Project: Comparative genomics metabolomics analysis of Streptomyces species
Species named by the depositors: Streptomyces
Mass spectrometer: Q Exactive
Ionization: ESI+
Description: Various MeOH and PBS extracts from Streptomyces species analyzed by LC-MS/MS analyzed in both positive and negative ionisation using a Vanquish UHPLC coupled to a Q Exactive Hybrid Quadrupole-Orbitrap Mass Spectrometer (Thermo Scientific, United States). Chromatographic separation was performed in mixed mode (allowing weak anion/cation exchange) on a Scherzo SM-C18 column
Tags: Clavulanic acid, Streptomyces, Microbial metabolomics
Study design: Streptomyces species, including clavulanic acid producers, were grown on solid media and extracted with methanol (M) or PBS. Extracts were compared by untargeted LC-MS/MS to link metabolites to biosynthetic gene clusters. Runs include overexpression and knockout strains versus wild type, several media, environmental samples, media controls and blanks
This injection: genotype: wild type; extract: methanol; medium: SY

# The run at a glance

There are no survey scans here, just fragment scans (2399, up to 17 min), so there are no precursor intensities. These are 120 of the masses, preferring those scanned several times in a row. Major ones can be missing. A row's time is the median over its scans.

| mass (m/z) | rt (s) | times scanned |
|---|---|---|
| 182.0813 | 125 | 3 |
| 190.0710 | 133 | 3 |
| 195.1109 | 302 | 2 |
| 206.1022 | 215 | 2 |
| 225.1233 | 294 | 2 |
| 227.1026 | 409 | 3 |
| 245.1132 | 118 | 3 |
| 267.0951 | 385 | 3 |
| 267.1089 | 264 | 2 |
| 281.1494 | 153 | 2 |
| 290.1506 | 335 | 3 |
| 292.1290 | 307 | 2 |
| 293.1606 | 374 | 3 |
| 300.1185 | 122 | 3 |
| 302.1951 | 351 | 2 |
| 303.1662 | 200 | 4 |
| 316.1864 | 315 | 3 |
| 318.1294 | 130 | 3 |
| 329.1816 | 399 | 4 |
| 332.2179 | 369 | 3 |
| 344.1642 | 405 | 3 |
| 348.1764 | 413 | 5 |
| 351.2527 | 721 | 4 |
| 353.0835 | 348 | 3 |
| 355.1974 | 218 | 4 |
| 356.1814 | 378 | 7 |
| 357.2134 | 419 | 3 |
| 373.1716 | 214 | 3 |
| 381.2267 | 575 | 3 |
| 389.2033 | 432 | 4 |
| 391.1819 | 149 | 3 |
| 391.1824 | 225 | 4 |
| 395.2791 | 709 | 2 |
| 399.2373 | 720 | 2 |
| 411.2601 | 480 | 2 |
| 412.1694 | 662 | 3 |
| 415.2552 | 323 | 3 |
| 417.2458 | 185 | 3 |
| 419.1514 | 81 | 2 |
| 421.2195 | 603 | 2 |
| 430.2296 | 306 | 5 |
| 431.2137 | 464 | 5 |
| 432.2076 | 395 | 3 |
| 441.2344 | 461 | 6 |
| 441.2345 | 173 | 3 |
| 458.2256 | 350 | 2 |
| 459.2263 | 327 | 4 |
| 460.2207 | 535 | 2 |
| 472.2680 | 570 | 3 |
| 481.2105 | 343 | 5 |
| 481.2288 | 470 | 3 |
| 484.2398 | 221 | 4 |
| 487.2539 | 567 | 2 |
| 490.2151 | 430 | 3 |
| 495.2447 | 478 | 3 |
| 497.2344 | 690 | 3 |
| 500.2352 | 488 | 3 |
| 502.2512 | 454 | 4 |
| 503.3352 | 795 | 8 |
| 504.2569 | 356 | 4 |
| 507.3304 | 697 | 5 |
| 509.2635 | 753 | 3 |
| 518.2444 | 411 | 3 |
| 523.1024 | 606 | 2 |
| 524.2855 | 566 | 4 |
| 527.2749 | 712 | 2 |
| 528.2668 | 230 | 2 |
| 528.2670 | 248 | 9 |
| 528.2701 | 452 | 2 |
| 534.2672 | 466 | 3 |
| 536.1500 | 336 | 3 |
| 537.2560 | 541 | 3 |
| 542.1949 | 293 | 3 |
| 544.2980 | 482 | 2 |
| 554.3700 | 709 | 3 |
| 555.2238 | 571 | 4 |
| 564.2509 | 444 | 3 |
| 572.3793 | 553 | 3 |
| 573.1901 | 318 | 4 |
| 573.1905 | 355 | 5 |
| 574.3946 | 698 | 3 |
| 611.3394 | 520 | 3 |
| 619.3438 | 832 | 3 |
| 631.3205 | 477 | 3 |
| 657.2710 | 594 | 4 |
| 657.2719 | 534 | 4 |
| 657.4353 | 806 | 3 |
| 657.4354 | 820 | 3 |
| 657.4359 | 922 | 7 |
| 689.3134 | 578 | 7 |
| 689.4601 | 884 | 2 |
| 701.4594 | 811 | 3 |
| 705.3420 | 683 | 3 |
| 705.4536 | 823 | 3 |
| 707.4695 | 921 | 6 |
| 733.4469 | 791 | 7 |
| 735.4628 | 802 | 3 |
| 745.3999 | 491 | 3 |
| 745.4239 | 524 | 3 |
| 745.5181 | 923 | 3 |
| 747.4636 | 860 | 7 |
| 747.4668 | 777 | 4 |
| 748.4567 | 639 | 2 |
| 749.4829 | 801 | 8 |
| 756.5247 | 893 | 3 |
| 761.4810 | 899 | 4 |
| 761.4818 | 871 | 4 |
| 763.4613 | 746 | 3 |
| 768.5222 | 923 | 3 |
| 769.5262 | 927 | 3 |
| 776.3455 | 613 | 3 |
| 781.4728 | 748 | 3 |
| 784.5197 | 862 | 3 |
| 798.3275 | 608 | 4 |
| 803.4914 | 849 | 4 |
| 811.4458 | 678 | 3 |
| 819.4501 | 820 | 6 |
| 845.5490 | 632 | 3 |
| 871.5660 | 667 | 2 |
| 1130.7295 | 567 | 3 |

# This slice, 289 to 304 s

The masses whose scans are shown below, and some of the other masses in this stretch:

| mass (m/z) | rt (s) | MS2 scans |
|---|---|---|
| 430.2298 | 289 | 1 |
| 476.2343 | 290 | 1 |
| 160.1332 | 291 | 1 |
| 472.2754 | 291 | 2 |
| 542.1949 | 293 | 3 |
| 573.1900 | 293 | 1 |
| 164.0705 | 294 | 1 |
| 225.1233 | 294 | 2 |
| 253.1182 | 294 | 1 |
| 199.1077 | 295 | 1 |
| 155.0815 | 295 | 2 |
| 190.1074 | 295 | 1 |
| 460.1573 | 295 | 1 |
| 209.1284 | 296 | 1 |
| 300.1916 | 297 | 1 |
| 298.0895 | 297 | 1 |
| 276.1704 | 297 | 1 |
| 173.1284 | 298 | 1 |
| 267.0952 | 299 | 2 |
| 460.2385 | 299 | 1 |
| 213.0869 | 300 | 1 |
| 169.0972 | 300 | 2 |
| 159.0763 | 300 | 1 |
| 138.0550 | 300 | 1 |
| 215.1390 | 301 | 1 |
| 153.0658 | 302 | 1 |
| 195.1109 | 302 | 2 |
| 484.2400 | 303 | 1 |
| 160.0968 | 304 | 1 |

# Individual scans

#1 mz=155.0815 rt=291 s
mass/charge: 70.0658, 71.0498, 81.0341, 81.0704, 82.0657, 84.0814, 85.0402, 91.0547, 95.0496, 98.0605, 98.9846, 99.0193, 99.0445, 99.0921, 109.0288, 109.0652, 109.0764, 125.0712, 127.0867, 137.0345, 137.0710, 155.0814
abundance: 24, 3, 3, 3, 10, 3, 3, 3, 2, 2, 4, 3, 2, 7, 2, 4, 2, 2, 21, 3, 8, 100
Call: Likely Cyclo-prolylglycine, O=C1NCC(=O)N2CCCC12 or a close isomer (C7H10N2O2, [M+H]+). Confidence 0.75.
Ranked candidates for C7H10N2O2 [M+H]+:
  Cyclo-prolylglycine, O=C1NCC(=O)N2CCCC12, p=47%
  3-propylidenepiperazine-2,5-dione, CCC=C1NC(=O)CNC1=O, p=4%
  other, p=49%
Peak formulas, by exact mass:
  155.0814 = C7H11N2O2+ precursor
  137.0710 = C7H9N2O+ (loss of H2O)
  127.0867 = C6H11N2O+ (loss of CO)
  125.0712 = C6H9N2O+ (loss of CH2O)
  109.0764 = C6H9N2+ (loss of CH2O2)
  109.0288 = C6H5O2+ (loss of CH6N2)
  99.0921 = C5H11N2+ (loss of C2O2)
  99.0445 = C5H7O2+ (loss of C2H4N2)
  99.0193 = C3H3N2O2+ (loss of C4H8)
  98.0605 = C5H8NO+ (loss of C2H3NO)
  95.0496 = C6H7O+ (loss of CH4N2O)
  85.0402 = C3H5N2O+ (loss of C4H6O)
  84.0814 = C5H10N+ (loss of C2HNO2)
  82.0657 = C5H8N+ (loss of C2H3NO2)
  81.0704 = C6H9+ (loss of CH2N2O2)
  81.0341 = C5H5O+ (loss of C2H6N2O)
  71.0498 = C4H7O+ (loss of C3H4N2O)
  70.0658 = C4H8N+ (loss of C3H3NO2)

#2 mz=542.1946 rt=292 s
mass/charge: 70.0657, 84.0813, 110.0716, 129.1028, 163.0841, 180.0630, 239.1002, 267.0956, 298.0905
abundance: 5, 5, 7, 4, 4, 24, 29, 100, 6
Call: Small ions: 110.0716 C5H8N3+, 70.0657 C4H8N+.

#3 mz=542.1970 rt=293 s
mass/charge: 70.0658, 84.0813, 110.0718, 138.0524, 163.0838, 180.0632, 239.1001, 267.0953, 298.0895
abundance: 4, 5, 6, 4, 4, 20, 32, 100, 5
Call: Small ions: 110.0718 C5H8N3+, 84.0813 C5H10N+.

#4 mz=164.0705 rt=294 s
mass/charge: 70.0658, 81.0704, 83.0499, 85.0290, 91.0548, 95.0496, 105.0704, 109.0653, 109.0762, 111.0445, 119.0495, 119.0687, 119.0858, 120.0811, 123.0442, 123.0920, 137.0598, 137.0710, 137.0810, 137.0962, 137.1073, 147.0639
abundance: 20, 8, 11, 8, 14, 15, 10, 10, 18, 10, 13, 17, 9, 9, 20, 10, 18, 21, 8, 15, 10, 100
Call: Ion formula probably C9H10NO2+. Some main peaks are unassigned, so the spectrum may be mixed.

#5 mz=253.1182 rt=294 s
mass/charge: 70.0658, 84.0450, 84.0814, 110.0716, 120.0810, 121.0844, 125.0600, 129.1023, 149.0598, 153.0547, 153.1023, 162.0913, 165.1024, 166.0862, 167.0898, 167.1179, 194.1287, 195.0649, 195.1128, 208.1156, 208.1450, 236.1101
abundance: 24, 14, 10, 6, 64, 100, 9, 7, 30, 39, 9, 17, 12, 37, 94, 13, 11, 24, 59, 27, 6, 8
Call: Ion C12H17N2O4+, likely [M+H]+ of C12H16N2O4; structure open. Confidence 0.86. Class: Carboxylic acids and derivatives.
Peak formulas, by exact mass:
  195.1128 = C10H15N2O2+ (loss of C2H2O2)
  195.0649 = C10H11O4+ (loss of C2H6N2)
  167.1179 = C9H15N2O+ (loss of C3H2O3)
  166.0862 = C9H12NO2+ (loss of C3H5NO2)
  165.1024 = C9H13N2O+ (loss of C3H4O3)
  162.0913 = C10H12NO+ (loss of C2H5NO3)
  153.1023 = C8H13N2O+ (loss of C4H4O3)
  153.0547 = C8H9O3+ (loss of C4H8N2O)
  149.0598 = C9H9O2+ (loss of C3H8N2O2)
  129.1023 = C6H13N2O+ (loss of C6H4O3)
  125.0600 = C7H9O2+ (loss of C5H8N2O2)
  120.0810 = C8H10N+ (loss of C4H7NO4)
  84.0814 = C5H10N+ (loss of C7H7NO4)
  84.0450 = C4H6NO+ (loss of C8H11NO3)
  70.0658 = C4H8N+ (loss of C8H9NO4)

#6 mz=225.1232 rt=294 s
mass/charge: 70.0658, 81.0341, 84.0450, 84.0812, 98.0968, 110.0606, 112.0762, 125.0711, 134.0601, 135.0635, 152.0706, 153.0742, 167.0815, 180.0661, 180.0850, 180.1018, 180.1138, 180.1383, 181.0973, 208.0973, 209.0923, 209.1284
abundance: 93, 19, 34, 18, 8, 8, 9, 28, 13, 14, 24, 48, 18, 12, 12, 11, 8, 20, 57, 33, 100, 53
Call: Ion C11H17N2O3+, likely [M+H]+ of C11H16N2O3; structure open. Confidence 0.84.
Peak formulas, by exact mass:
  209.0923 = C10H13N2O3+ (loss of CH4)
  208.0973 = C11H14NO3+ (loss of NH3)
  181.0973 = C9H13N2O2+ (loss of C2H4O)
  180.1018 = C10H14NO2+ (loss of CH3NO)
  180.0661 = C9H10NO3+ (loss of C2H7N)
  167.0815 = C8H11N2O2+ (loss of C3H6O)
  152.0706 = C8H10NO2+ (loss of C3H7NO)
  134.0601 = C8H8NO+ (loss of C3H9NO2)
  125.0711 = C6H9N2O+ (loss of C5H8O2)
  112.0762 = C6H10NO+ (loss of C5H7NO2)
  110.0606 = C6H8NO+ (loss of C5H9NO2)
  98.0968 = C6H12N+ (loss of C5H5NO3)
  84.0812 = C5H10N+ (loss of C6H7NO3)
  84.0450 = C4H6NO+ (loss of C7H11NO2)
  81.0341 = C5H5O+ (loss of C6H12N2O2)
  70.0658 = C4H8N+ (loss of C7H9NO3)

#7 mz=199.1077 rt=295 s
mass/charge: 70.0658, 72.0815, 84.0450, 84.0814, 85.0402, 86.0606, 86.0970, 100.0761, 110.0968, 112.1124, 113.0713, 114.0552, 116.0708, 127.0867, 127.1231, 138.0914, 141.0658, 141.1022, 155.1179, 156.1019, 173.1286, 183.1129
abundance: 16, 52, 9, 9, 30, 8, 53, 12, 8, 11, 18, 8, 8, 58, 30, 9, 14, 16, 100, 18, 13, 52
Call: Ion formula C9H15N2O3+; adduct and structure open. Confidence 0.98.
Peak formulas, by exact mass:
  156.1019 = C8H14NO2+ (loss of HNCO)
  155.1179 = C8H15N2O+ (loss of CO2)
  141.1022 = C7H13N2O+ (loss of C2H2O2)
  141.0658 = C6H9N2O2+ (loss of C3H6O)
  138.0914 = C8H12NO+ (loss of CH3NO2)
  127.1231 = C7H15N2+ (loss of C2O3)
  127.0867 = C6H11N2O+ (loss of C3H4O2)
  116.0708 = C5H10NO2+ (loss of C4H5NO)
  114.0552 = C5H8NO2+ (loss of C4H7NO)
  113.0713 = C5H9N2O+ (loss of C4H6O2)
  112.1124 = C7H14N+ (loss of C2HNO3)
  110.0968 = C7H12N+ (loss of C2H3NO3)
  100.0761 = C5H10NO+ (loss of C4H5NO2)
  86.0970 = C5H12N+ (loss of C4H3NO3)
  86.0606 = C4H8NO+ (loss of C5H7NO2)
  85.0402 = C3H5N2O+ (loss of C6H10O2)
  84.0814 = C5H10N+ (loss of C4H5NO3)
  84.0450 = C4H6NO+ (loss of C5H9NO2)
  72.0815 = C4H10N+ (loss of C5H5NO3)
  70.0658 = C4H8N+ (loss of C5H7NO3)

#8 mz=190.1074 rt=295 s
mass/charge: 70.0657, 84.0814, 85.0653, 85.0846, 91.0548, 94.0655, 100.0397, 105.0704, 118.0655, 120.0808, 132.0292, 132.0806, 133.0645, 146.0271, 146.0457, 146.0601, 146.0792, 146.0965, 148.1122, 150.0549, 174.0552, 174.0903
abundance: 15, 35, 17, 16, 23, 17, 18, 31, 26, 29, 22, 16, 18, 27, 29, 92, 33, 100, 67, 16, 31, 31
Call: Ion formula probably C8H16NO4+. Some main peaks are unassigned, so the spectrum may be mixed.

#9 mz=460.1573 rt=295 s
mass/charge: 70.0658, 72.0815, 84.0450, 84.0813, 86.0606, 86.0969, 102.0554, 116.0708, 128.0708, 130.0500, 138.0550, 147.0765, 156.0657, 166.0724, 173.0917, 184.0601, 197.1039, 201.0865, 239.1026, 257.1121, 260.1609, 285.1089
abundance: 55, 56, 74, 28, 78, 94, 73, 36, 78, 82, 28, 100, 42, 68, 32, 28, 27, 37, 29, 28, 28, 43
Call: Tentative formulas, best first: C19H22N7O7+, score 0.16. Small ions: 166.0724 C6H8N5O+, 156.0657 C7H10NO3+, 147.0765 C5H11N2O3+, 138.0550 C7H8NO2+, 130.0500 C5H8NO3+, 128.0708 C6H10NO2+, 116.0708 C5H10NO2+, 102.0554 C4H8NO2+, 86.0969 C5H12N+, 86.0606 C4H8NO+, 84.0813 C5H10N+, 84.0450 C4H6NO+. Commonly read as 86.0969 (leucine or isoleucine immonium), 84.0813 (lysine or pipecolate immonium), 84.0450 (glutamate or glutamine fragment), though other structures fit.

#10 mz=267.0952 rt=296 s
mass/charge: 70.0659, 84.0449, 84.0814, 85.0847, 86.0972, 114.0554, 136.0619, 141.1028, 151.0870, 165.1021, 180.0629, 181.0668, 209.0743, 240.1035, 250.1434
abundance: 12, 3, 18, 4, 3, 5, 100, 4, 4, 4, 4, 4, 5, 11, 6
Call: Ion formula C10H16N2NaO5+; adduct and structure open. This ion alone may not settle the call. Confidence 0.90.
Peak formulas, by exact mass:
  165.1021 = C9H13N2O+ (loss of CH3NaO4)
  141.1028 = C7H13N2O+ (loss of C3H3NaO4)
  114.0554 = C5H8NO2+ (loss of C5H8NNaO3)
  84.0814 = C5H10N+ (loss of C5H6NNaO5)
  70.0659 = C4H8N+ (loss of C6H8NNaO5)

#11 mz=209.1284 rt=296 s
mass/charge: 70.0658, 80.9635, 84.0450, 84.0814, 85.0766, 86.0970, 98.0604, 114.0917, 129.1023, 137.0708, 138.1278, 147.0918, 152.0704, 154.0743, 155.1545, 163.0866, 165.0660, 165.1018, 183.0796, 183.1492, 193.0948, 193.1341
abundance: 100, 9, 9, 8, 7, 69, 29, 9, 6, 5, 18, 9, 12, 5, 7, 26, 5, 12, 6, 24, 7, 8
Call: Ion formula C11H17N2O2+; adduct and structure open. Confidence 0.99. Class: Carboxylic acids and derivatives.
Peak formulas, by exact mass:
  165.1018 = C9H13N2O+ (loss of C2H4O)
  165.0660 = C8H9N2O2+ (loss of C3H8)
  163.0866 = C9H11N2O+ (loss of C2H6O)
  152.0704 = C8H10NO2+ (loss of C3H7N)
  147.0918 = C9H11N2+ (loss of C2H6O2)
  138.1278 = C9H16N+ (loss of C2HNO2)
  137.0708 = C7H9N2O+ (loss of C4H8O)
  129.1023 = C6H13N2O+ (loss of C5H4O)
  114.0917 = C6H12NO+ (loss of C5H5NO)
  98.0604 = C5H8NO+ (loss of C6H9NO)
  86.0970 = C5H12N+ (loss of C6H5NO2)
  85.0766 = C4H9N2+ (loss of C7H8O2)
  84.0814 = C5H10N+ (loss of C6H7NO2)
  84.0450 = C4H6NO+ (loss of C7H11NO)
  70.0658 = C4H8N+ (loss of C7H9NO2)

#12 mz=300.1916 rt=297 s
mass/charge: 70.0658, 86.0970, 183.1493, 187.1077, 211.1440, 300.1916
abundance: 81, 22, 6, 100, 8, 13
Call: Ion C14H26N3O4+, likely [M+H]+ of C14H25N3O4; structure open. Confidence 1.00. Class: Carboxylic acids and derivatives.
Ranked candidates for C14H25N3O4 [M+H]+:
  Ile-Pro-Ala, CCC(C)C(N)C(=O)N1CCCC1C(=O)NC(C)C(=O)O, p=16%
  Leu-Pro-Ala, CC(C)CC(N)C(=O)N1CCCC1C(=O)NC(C)C(=O)O, p=11%
  other, p=73%
Peak formulas, by exact mass:
  300.1916 = C14H26N3O4+ precursor
  211.1440 = C11H19N2O2+ (loss of C3H7NO2)
  187.1077 = C8H15N2O3+ (loss of C6H11NO)
  183.1493 = C10H19N2O+ (loss of C4H7NO3)
  86.0970 = C5H12N+
  70.0658 = C4H8N+

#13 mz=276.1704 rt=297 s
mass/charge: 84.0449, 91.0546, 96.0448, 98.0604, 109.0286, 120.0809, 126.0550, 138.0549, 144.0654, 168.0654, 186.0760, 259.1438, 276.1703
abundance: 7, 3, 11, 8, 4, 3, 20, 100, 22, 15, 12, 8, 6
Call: Ion formula probably C15H22N3O2+. This spectrum alone may not be enough to confirm it. Confidence 0.79.
Ranked candidates for C15H21N3O2 [M+H]+:
  3-(4-aminobutyl)-6-benzylpiperazine-2,5-dione, NCCCCC1NC(=O)C(Cc2ccccc2)NC1=O, p=28%
  other, p=72%
Peak formulas, by exact mass:
  276.1703 = C15H22N3O2+ precursor
  259.1438 = C15H19N2O2+ (loss of NH3)
  138.0549 = C7H8NO2+ (loss of C8H14N2)
  126.0550 = C6H8NO2+ (loss of C9H14N2)
  109.0286 = C6H5O2+ (loss of C9H17N3)
  98.0604 = C5H8NO+ (loss of C10H14N2O)
  96.0448 = C5H6NO+ (loss of C10H16N2O)
  84.0449 = C4H6NO+ (loss of C11H16N2O)

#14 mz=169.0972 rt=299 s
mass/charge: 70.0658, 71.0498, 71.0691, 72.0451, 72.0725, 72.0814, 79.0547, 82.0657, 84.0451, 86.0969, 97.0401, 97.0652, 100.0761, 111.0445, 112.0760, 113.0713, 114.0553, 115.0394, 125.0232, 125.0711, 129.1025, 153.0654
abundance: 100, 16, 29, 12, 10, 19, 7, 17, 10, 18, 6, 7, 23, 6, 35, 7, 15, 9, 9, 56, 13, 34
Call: Ion C8H13N2O2+, likely [M+H]+ of C8H12N2O2; structure open. Confidence 0.81.
Ranked candidates for C8H12N2O2 [M+H]+:
  N-prop-2-enoylpyrrolidine-2-carboxamide, C=CC(=O)NC(=O)C1CCCN1, p=9%
  Cyclo(-Ala-Pro), CC1N=C(O)C2CCCN2C1=O, p=5%
  other, p=86%
Peak formulas, by exact mass:
  153.0654 = C7H9N2O2+ (loss of CH4)
  125.0711 = C6H9N2O+ (loss of C2H4O)
  114.0553 = C5H8NO2+ (loss of C3H5N)
  113.0713 = C5H9N2O+ (loss of C3H4O)
  112.0760 = C6H10NO+ (loss of C2H3NO)
  111.0445 = C6H7O2+ (loss of C2H6N2)
  100.0761 = C5H10NO+ (loss of C3H3NO)
  97.0652 = C6H9O+ (loss of C2H4N2O)
  97.0401 = C4H5N2O+ (loss of C4H8O)
  86.0969 = C5H12N+ (loss of C3HNO2)
  84.0451 = C4H6NO+ (loss of C4H7NO)
  82.0657 = C5H8N+ (loss of C3H5NO2)
  79.0547 = C6H7+ (loss of C2H6N2O2)
  72.0814 = C4H10N+ (loss of C4H3NO2)
  72.0451 = C3H6NO+ (loss of C5H7NO)
  71.0498 = C4H7O+ (loss of C4H6N2O)
  70.0658 = C4H8N+ (loss of C4H5NO2)

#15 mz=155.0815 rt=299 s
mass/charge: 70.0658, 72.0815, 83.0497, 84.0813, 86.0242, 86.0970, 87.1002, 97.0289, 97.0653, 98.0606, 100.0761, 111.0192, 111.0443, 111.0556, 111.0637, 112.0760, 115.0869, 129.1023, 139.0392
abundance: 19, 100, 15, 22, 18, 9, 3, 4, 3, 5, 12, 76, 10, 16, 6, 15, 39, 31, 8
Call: Ion formula C7H11N2O2+; adduct and structure open. Confidence 0.99.
Peak formulas, by exact mass:
  112.0760 = C6H10NO+ (loss of HNCO)
  111.0556 = C5H7N2O+ (loss of C2H4O)
  111.0443 = C6H7O2+ (loss of CH4N2)
  111.0192 = C4H3N2O2+ (loss of C3H8)
  100.0761 = C5H10NO+ (loss of C2HNO)
  98.0606 = C5H8NO+ (loss of C2H3NO)
  86.0242 = C3H4NO2+ (loss of C4H7N)
  84.0813 = C5H10N+ (loss of C2HNO2)
  83.0497 = C5H7O+ (loss of C2H4N2O)
  72.0815 = C4H10N+ (loss of C3HNO2)
  70.0658 = C4H8N+ (loss of C3H3NO2)

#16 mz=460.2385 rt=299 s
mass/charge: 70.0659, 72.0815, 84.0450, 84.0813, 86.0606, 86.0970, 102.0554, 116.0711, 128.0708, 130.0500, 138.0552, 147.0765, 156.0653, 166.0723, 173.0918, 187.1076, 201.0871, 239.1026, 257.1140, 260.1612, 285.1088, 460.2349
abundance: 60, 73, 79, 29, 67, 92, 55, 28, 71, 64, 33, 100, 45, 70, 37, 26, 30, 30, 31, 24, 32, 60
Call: Small ions: 166.0723 C6H8N5O+, 147.0765 C5H11N2O3+, 138.0552 C7H8NO2+, 130.0500 C5H8NO3+, 128.0708 C6H10NO2+, 116.0711 C5H10NO2+, 102.0554 C4H8NO2+, 86.0970 C5H12N+, 86.0606 C4H8NO+, 84.0813 C5H10N+, 84.0450 C4H6NO+. Commonly read as 86.0970 (leucine or isoleucine immonium), 84.0813 (lysine or pipecolate immonium), 84.0450 (glutamate or glutamine fragment), though other structures fit.

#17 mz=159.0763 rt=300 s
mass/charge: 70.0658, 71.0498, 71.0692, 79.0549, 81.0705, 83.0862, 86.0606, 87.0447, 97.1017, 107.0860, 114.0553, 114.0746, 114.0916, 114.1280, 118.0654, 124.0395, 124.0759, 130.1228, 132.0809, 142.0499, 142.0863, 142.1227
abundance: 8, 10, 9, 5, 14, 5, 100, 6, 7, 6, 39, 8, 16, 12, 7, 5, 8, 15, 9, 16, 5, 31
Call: Ion C6H11N2O3+, likely [M+H]+ of C6H10N2O3; structure open. Confidence 0.78.
Ranked candidates for C6H10N2O3 [M+H]+:
  oxiracetam, NC(=O)CN1CC(O)CC1=O, p=17%
  other, p=83%
Peak formulas, by exact mass:
  142.0499 = C6H8NO3+ (loss of NH3)
  124.0395 = C6H6NO2+ (loss of H2O + NH3)
  114.0553 = C5H8NO2+ (loss of CH3NO)
  87.0447 = C4H7O2+ (loss of C2H4N2O)
  86.0606 = C4H8NO+ (loss of C2H3NO2)
  71.0498 = C4H7O+ (loss of C2H4N2O2)
  70.0658 = C4H8N+ (loss of C2H3NO3)

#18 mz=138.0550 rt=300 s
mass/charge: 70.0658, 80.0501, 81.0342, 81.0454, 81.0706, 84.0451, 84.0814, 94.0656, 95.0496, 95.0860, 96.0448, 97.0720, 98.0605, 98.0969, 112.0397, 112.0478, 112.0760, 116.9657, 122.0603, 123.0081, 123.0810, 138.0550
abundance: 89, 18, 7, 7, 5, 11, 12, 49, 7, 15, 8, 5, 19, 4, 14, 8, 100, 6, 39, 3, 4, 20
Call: Ion formula C7H8NO2+; adduct and structure open. Confidence 0.93.
Peak formulas, by exact mass:
  138.0550 = C7H8NO2+ precursor
  112.0397 = C5H6NO2+ (loss of C2H2)
  96.0448 = C5H6NO+ (loss of C2H2O)
  95.0496 = C6H7O+ (loss of HNCO)
  94.0656 = C6H8N+ (loss of CO2)
  84.0451 = C4H6NO+ (loss of C3H2O)
  81.0342 = C5H5O+ (loss of C2H3NO)
  80.0501 = C5H6N+ (loss of C2H2O2)

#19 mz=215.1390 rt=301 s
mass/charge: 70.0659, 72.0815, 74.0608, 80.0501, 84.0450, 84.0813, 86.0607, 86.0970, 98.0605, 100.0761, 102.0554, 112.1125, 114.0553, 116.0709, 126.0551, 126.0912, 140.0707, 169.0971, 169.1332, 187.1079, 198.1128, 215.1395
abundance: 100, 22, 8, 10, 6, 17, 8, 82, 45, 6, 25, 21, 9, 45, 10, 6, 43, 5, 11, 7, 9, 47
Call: Ion C10H19N2O3+, likely [M+H]+ of C10H18N2O3; structure open. Confidence 0.92. Class: Carboxylic acids and derivatives.
Ranked candidates for C10H18N2O3 [M+H]+:
  H-Pro-Val-OH, CC(C)C(NC(=O)C1CCCN1)C(=O)O, p=32%
  other, p=68%
Peak formulas, by exact mass:
  215.1395 = C10H19N2O3+ precursor
  198.1128 = C10H16NO3+ (loss of NH3)
  187.1079 = C8H15N2O3+ (loss of C2H4)
  169.1332 = C9H17N2O+ (loss of CH2O2)
  169.0971 = C8H13N2O2+ (loss of C2H6O)
  140.0707 = C7H10NO2+ (loss of C3H9NO)
  126.0912 = C7H12NO+ (loss of C3H7NO2)
  126.0551 = C6H8NO2+ (loss of C4H11NO)
  116.0709 = C5H10NO2+ (loss of C5H9NO)
  114.0553 = C5H8NO2+ (loss of C5H11NO)
  112.1125 = C7H14N+ (loss of C3H5NO3)
  102.0554 = C4H8NO2+ (loss of C6H11NO)
  100.0761 = C5H10NO+ (loss of C5H9NO2)
  98.0605 = C5H8NO+ (loss of C5H11NO2)
  86.0970 = C5H12N+ (loss of C5H7NO3)
  86.0607 = C4H8NO+ (loss of C6H11NO2)
  84.0813 = C5H10N+ (loss of C5H9NO3)
  84.0450 = C4H6NO+ (loss of C6H13NO2)
  80.0501 = C5H6N+ (loss of C5H13NO3)
  74.0608 = C3H8NO+ (loss of C7H11NO2)
  72.0815 = C4H10N+ (loss of C6H9NO3)
  70.0659 = C4H8N+ (loss of C6H11NO3)

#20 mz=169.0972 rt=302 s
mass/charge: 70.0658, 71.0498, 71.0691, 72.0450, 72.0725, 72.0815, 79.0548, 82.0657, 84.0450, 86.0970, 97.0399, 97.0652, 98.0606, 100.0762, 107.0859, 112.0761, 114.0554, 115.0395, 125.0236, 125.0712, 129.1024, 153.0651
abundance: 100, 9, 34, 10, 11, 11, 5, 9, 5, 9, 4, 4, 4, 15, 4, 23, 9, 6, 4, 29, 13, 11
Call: Ion C8H13N2O2+, likely [M+H]+ of C8H12N2O2; structure open. Confidence 0.81.
Ranked candidates for C8H12N2O2 [M+H]+:
  N-prop-2-enoylpyrrolidine-2-carboxamide, C=CC(=O)NC(=O)C1CCCN1, p=9%
  Cyclo(-Ala-Pro), CC1N=C(O)C2CCCN2C1=O, p=5%
  other, p=86%
Peak formulas, by exact mass:
  125.0712 = C6H9N2O+ (loss of C2H4O)
  114.0554 = C5H8NO2+ (loss of C3H5N)
  112.0761 = C6H10NO+ (loss of C2H3NO)
  100.0762 = C5H10NO+ (loss of C3H3NO)
  97.0399 = C4H5N2O+ (loss of C4H8O)
  86.0970 = C5H12N+ (loss of C3HNO2)
  84.0450 = C4H6NO+ (loss of C4H7NO)
  82.0657 = C5H8N+ (loss of C3H5NO2)
  79.0548 = C6H7+ (loss of C2H6N2O2)
  72.0815 = C4H10N+ (loss of C4H3NO2)
  72.0450 = C3H6NO+ (loss of C5H7NO)
  71.0498 = C4H7O+ (loss of C4H6N2O)
  70.0658 = C4H8N+ (loss of C4H5NO2)

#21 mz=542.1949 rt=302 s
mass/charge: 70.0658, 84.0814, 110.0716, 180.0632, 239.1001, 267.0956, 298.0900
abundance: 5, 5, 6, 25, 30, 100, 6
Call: Tentative formulas, best first: C27H32N3O7S+, score 0.25. Small ions: 110.0716 C5H8N3+.

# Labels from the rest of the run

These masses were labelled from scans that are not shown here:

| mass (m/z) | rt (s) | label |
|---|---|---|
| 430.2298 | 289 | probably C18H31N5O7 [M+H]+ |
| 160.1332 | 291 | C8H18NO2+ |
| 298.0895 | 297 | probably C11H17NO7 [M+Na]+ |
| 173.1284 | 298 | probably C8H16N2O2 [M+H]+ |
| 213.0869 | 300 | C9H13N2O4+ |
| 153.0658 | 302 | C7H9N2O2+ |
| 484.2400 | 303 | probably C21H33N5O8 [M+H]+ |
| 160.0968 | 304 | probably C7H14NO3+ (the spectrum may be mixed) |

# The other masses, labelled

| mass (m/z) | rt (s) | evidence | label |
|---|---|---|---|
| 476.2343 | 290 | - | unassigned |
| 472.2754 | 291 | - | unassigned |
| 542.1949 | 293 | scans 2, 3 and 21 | unassigned |
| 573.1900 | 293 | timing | probably [2M+Na]+ of the molecule that gives 298.0895 (C11H17NO7) |
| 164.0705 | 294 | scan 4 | tentatively C9H10NO2+ (the spectrum may be mixed) |
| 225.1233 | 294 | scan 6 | probably C11H16N2O3 [M+H]+ |
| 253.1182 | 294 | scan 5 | probably C12H16N2O4 [M+H]+ |
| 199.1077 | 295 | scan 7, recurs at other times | C9H15N2O3+ (perhaps background, or a peak's tail) |
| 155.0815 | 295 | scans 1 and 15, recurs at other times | likely Cyclo-prolylglycine or an isomer, C7H10N2O2 [M+H]+ (perhaps background, or a peak's tail) |
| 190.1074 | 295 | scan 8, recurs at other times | tentatively C8H16NO4+ (the spectrum may be mixed) (perhaps background, or a peak's tail) |
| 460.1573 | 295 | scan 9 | unassigned |
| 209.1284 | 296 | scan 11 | C11H17N2O2+ |
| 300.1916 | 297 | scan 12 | probably C14H25N3O4 [M+H]+ |
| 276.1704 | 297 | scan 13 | tentatively C15H22N3O2+ |
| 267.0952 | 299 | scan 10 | probably C10H16N2NaO5+ |
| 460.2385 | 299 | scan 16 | unassigned |
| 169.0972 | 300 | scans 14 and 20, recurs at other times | probably C8H12N2O2 [M+H]+ (perhaps background, or a peak's tail) |
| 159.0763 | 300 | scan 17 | probably C6H10N2O3 [M+H]+ |
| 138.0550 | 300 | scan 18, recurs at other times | C7H8NO2+ (perhaps background, or a peak's tail) |
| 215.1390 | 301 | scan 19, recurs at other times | probably C10H18N2O3 [M+H]+ (perhaps background, or a peak's tail) |
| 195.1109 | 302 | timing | probably [M+Na]+ of the molecule that gives 173.1284 (C8H16N2O2) |

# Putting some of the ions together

- At 297 s, 2 masses probably come from one molecule, C11H17NO7: 298.0895 [M+Na]+ and 573.1900 [2M+Na]+.
- At 298 s, 2 masses probably come from one molecule, C8H16N2O2: 173.1284 [M+H]+ and 195.1109 [M+Na]+.